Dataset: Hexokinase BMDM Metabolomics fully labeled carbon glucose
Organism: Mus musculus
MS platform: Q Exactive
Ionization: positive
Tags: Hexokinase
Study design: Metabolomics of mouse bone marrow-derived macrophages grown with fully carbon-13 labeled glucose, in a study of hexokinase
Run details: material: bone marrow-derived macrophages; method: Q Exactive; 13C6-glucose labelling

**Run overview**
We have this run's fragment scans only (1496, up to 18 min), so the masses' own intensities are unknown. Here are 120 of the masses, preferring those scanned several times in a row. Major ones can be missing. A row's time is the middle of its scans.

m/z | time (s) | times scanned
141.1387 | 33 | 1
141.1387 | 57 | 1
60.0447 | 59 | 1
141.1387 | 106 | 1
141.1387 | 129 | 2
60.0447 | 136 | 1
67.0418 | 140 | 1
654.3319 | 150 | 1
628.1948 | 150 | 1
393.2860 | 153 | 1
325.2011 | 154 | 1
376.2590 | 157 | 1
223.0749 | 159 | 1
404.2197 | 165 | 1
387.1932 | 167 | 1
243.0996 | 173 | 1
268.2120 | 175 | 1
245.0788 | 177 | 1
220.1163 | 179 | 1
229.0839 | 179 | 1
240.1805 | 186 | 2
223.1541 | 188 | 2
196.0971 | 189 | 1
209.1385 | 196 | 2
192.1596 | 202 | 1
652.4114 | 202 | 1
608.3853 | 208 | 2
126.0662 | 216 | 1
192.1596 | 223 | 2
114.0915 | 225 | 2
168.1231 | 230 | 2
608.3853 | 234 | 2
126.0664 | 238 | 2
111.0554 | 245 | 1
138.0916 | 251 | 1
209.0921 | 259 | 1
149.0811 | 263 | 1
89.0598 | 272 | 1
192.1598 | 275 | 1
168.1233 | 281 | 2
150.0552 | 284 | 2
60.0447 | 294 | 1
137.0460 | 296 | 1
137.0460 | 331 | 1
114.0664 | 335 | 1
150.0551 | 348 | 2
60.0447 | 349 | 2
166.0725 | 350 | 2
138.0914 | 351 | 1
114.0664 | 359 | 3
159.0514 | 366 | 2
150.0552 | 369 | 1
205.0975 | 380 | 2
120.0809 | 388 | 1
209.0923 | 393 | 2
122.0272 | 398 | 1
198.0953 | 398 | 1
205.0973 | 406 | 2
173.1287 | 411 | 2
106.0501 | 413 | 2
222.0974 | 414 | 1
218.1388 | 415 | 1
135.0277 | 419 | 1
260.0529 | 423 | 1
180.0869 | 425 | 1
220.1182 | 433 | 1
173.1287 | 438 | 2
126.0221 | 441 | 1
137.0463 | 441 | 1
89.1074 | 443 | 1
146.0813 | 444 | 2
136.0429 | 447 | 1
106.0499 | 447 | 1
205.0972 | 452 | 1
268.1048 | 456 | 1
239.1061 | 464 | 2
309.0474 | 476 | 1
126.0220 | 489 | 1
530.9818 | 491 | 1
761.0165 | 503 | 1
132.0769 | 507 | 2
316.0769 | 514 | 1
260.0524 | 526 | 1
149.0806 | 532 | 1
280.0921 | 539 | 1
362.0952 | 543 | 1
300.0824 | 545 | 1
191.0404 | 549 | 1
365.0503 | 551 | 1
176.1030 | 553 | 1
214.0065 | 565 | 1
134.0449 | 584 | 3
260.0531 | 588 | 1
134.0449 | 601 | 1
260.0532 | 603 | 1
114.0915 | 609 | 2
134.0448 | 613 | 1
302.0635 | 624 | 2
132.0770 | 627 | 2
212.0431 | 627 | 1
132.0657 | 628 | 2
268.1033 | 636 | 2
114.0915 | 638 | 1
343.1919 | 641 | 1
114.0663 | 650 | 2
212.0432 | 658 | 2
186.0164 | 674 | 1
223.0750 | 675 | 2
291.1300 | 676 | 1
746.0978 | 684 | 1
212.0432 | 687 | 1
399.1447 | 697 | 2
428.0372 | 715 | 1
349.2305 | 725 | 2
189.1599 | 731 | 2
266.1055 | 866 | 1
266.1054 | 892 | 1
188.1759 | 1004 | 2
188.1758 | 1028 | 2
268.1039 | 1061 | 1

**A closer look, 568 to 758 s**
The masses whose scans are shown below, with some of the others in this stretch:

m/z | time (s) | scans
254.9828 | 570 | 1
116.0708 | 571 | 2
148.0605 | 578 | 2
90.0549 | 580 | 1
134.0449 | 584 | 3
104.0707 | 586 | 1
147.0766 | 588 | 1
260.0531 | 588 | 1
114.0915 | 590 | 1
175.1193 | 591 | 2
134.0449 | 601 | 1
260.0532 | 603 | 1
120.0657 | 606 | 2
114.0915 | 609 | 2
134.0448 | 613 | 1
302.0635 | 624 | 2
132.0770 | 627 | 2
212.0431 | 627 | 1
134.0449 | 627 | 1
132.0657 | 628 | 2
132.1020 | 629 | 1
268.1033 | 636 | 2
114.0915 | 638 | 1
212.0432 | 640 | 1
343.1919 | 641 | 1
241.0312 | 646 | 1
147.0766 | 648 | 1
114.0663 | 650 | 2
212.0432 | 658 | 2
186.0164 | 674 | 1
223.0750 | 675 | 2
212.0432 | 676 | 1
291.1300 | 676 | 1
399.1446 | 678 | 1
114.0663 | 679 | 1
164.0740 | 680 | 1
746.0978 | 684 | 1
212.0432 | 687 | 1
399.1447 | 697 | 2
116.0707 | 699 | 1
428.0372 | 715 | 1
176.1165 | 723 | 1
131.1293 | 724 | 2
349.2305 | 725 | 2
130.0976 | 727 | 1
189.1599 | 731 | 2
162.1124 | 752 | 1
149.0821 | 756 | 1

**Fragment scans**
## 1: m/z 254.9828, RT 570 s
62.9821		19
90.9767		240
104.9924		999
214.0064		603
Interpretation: Reads as salt cluster ion (C5H7O6Na4+).

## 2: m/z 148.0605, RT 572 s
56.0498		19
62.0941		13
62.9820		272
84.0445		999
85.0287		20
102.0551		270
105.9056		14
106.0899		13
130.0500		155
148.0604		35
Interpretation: [M+H]+ of glutamic acid (C5H9NO4); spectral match. NC(CCC(=O)O)C(=O)O

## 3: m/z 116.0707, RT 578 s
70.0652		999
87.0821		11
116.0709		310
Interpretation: C5H10NO2+; most likely C5H9NO2 as [M+H]+. No structure assigned. Class: Carboxylic acids and derivatives.
Structure candidates for C5H9NO2 [M+H]+, most likely first: Proline, O=C(O)C1CCCN1 (0.41) | Allylglycine, C=CCC(N)C(=O)O (0.03) | none of these (0.56)

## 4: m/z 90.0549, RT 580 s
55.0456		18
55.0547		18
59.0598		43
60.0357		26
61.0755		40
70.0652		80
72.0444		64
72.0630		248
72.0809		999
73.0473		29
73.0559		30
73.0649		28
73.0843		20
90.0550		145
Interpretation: Ion formula C3H8NO2+; adduct and structure open. Some main peaks are unassigned, so the spectrum may be mixed.

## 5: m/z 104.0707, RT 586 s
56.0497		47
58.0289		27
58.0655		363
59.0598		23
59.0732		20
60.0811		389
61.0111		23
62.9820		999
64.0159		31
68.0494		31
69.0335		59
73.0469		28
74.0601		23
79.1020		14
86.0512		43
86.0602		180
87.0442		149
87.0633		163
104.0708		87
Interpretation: Neutral losses: NH3 to 87.0442, H2O to 86.0602, CO2 to 60.0811, CH2O2 to 58.0655. C4H10NO2+; most likely C4H9NO2 as [M+H]+. No structure assigned.

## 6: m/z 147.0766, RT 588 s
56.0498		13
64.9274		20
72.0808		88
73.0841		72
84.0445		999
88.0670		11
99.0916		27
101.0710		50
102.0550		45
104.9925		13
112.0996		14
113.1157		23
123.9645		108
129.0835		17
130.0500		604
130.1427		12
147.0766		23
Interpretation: Glutamine, C5H10N2O3, [M+H]+, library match (level 2). SMILES N=C(O)CCC(N)C(=O)O. Belongs to Organic acids and derivatives / Carboxylic acids and derivatives.

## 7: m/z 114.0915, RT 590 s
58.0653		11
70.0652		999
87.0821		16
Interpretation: C6H12NO+; most likely C6H11NO as [M+H]+. No structure assigned.
Structure candidates for C6H11NO [M+H]+, most likely first: 2,4,5-trimethyl-2,5-dihydro-1,3-oxazole, CC1=NC(C)OC1C (0.26) | none of these (0.74)

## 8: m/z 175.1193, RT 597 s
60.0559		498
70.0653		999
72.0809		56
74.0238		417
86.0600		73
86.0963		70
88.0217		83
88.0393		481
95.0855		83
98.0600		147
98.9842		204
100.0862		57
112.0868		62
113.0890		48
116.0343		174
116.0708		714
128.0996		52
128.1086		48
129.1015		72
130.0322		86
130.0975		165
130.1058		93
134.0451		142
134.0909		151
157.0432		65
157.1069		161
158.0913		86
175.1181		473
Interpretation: C6H15N4O2+; most likely C6H14N4O2 as [M+H]+. No structure assigned.
Structure candidates for C6H14N4O2 [M+H]+, most likely first: Arginine, NC(N)=NCCCC(N)C(=O)O (0.46) | none of these (0.54)

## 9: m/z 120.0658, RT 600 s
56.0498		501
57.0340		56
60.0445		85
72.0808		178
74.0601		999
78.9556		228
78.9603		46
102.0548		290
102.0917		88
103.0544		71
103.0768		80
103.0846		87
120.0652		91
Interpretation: Tentative: threonine (C4H9NO3, [M+H]+), CC(O)C(N)C(=O)O, or a close isomer. The isomer N-Methylserine (CNC(CO)C(=O)O) fits about as well.

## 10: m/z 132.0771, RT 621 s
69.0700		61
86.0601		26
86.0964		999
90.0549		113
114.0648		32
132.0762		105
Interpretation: Ion formula C4H10N3O2+; adduct and structure open. Some main peaks are unassigned, so the spectrum may be mixed.

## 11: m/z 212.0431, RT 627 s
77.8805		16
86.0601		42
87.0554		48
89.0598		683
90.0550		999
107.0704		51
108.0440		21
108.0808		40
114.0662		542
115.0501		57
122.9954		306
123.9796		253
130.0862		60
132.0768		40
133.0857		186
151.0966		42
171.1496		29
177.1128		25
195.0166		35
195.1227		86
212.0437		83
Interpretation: [M+H]+ of C4H10N3O5P. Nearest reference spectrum Phosphocreatine, CN(CC(=O)O)C(=N)NP(=O)(O)O; the fit is partial, so an isomer is as likely.

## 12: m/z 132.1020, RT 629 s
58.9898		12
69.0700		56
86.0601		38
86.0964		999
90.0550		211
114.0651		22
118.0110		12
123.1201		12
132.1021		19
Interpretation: Ion formula C6H14NO2+; adduct and structure open. Class: Carboxylic acids and derivatives.

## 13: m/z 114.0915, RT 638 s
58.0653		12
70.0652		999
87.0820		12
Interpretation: C6H12NO+; most likely C6H11NO as [M+H]+. No structure assigned.
Structure candidates for C6H11NO [M+H]+, most likely first: 2,4,5-trimethyl-2,5-dihydro-1,3-oxazole, CC1=NC(C)OC1C (0.26) | none of these (0.74)

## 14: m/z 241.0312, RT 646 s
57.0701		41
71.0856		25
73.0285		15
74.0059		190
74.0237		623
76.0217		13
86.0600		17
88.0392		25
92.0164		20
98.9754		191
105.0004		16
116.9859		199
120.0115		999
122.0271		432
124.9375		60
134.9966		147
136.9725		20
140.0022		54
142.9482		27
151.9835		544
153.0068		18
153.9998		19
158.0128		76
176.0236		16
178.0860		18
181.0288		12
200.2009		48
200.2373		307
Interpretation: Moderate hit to Cystine, NC(CSSCC(N)C(=O)O)C(=O)O; C6H12N2O4S2 as [M+H]+. The formula is firmer than the structure.

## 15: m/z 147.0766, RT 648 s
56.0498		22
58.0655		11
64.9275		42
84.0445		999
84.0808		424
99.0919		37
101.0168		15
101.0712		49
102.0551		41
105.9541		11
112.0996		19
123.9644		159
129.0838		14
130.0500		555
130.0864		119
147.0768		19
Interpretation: C5H10N2O3, seen as [M+H]+. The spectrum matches Glutamine, N=C(O)CCC(N)C(=O)O (MSI level 2). Compound class: Carboxylic acids and derivatives.

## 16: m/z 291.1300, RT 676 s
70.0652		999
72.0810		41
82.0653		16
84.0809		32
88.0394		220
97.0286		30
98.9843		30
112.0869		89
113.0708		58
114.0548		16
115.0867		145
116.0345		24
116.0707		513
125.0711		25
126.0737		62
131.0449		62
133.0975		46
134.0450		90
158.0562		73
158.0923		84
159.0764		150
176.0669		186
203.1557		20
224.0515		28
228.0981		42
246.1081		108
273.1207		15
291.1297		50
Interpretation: [M+H]+ of C10H18N4O6. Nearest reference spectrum Argininosuccinic acid, N=C(NCCCC(N)C(=O)O)NC(CC(=O)O)C(=O)O; the fit is partial, so an isomer is as likely.

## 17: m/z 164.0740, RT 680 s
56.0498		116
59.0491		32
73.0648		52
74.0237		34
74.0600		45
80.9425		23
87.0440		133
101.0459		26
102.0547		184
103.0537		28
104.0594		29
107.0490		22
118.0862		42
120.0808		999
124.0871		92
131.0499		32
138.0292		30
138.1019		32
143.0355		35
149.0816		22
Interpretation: Best ion formula, uncertain: C6H14NO2S+. This spectrum alone may not be enough to confirm it.

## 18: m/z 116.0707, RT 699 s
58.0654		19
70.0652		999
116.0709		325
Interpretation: Neutral losses: CH2O2 to 70.0652. Likely Proline, O=C(O)C1CCCN1 or a close isomer (C5H9NO2, [M+H]+). Class: Carboxylic acids and derivatives.
Structure candidates for C5H9NO2 [M+H]+, most likely first: Proline, O=C(O)C1CCCN1 (0.49) | none of these (0.51)

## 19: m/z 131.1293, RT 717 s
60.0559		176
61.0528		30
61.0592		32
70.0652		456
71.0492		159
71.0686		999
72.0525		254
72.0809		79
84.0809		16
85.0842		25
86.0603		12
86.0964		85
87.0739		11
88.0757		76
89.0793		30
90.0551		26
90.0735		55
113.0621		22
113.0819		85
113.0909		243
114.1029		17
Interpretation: Ion formula C5H15N4+; adduct and structure open.

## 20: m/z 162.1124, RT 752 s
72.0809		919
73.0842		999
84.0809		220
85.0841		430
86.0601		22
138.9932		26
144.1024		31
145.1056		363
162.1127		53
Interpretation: Ion formula C7H16NO3+; adduct and structure open. Some main peaks are unassigned, so the spectrum may be mixed.

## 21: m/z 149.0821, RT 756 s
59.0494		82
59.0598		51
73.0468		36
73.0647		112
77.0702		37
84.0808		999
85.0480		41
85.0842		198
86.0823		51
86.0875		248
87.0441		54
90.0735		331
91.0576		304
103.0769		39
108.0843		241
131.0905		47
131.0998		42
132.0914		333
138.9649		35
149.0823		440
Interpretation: Fragments with one fitting formula: 87.0441 C4H7O2+, 84.0808 C5H10N+, 73.0647 C4H9O+, 59.0494 C3H7O+. Commonly read as 84.0808 (lysine or pipecolate immonium), though other structures fit.

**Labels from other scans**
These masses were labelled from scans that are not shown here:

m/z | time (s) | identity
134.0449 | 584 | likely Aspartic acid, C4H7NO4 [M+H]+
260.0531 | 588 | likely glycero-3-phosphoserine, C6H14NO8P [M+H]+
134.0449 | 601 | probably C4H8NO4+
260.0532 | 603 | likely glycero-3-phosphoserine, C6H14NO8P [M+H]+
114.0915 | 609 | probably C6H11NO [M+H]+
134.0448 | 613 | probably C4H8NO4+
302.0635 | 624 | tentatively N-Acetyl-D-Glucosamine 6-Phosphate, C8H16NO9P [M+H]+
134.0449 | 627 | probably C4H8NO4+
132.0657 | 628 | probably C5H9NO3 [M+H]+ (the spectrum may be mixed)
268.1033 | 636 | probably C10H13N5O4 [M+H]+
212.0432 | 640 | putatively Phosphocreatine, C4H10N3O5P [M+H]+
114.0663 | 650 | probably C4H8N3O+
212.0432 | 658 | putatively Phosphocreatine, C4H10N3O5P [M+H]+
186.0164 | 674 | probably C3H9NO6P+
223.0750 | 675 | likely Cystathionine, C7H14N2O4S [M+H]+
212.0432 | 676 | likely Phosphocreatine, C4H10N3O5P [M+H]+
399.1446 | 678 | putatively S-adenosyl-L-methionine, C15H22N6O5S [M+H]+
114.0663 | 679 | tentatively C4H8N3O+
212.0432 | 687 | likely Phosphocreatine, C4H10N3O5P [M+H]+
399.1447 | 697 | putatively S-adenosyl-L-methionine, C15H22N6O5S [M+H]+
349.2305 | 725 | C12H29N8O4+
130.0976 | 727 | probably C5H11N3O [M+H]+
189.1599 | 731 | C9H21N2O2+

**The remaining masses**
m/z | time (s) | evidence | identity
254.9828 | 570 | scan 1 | probably a salt cluster ion
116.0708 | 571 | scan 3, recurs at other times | probably C5H9NO2 [M+H]+ (perhaps background, or a peak's tail)
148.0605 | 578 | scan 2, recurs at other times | putatively glutamic acid, C5H9NO4 [M+H]+ (perhaps background, or a peak's tail)
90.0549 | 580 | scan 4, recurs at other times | probably C3H8NO2+ (the spectrum may be mixed) (perhaps background, or a peak's tail)
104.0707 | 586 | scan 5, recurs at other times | probably C4H9NO2 [M+H]+ (perhaps background, or a peak's tail)
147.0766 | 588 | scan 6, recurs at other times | putatively Glutamine, C5H10N2O3 [M+H]+ (perhaps background, or a peak's tail)
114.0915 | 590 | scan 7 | probably C6H11NO [M+H]+
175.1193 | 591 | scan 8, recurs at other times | probably C6H14N4O2 [M+H]+ (perhaps background, or a peak's tail)
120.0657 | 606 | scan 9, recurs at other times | tentatively threonine or an isomer, C4H9NO3 [M+H]+ (perhaps background, or a peak's tail)
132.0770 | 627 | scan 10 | probably C4H10N3O2+ (the spectrum may be mixed)
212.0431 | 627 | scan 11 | tentatively Phosphocreatine or an isomer, C4H10N3O5P [M+H]+
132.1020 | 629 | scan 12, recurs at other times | C6H14NO2+ (perhaps background, or a peak's tail)
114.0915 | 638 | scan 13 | probably C6H11NO [M+H]+
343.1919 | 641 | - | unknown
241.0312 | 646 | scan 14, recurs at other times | tentatively Cystine or an isomer, C6H12N2O4S2 [M+H]+ (perhaps background, or a peak's tail)
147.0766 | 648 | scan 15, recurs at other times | putatively Glutamine, C5H10N2O3 [M+H]+ (perhaps background, or a peak's tail)
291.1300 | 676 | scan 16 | tentatively Argininosuccinic acid or an isomer, C10H18N4O6 [M+H]+
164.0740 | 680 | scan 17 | tentatively C6H14NO2S+
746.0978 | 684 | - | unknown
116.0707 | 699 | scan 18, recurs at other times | likely Proline or an isomer, C5H9NO2 [M+H]+ (perhaps background, or a peak's tail)
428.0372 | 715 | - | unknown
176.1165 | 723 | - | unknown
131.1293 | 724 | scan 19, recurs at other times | probably C5H15N4+ (perhaps background, or a peak's tail)
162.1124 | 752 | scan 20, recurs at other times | probably C7H16NO3+ (the spectrum may be mixed) (perhaps background, or a peak's tail)
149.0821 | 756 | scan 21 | unknown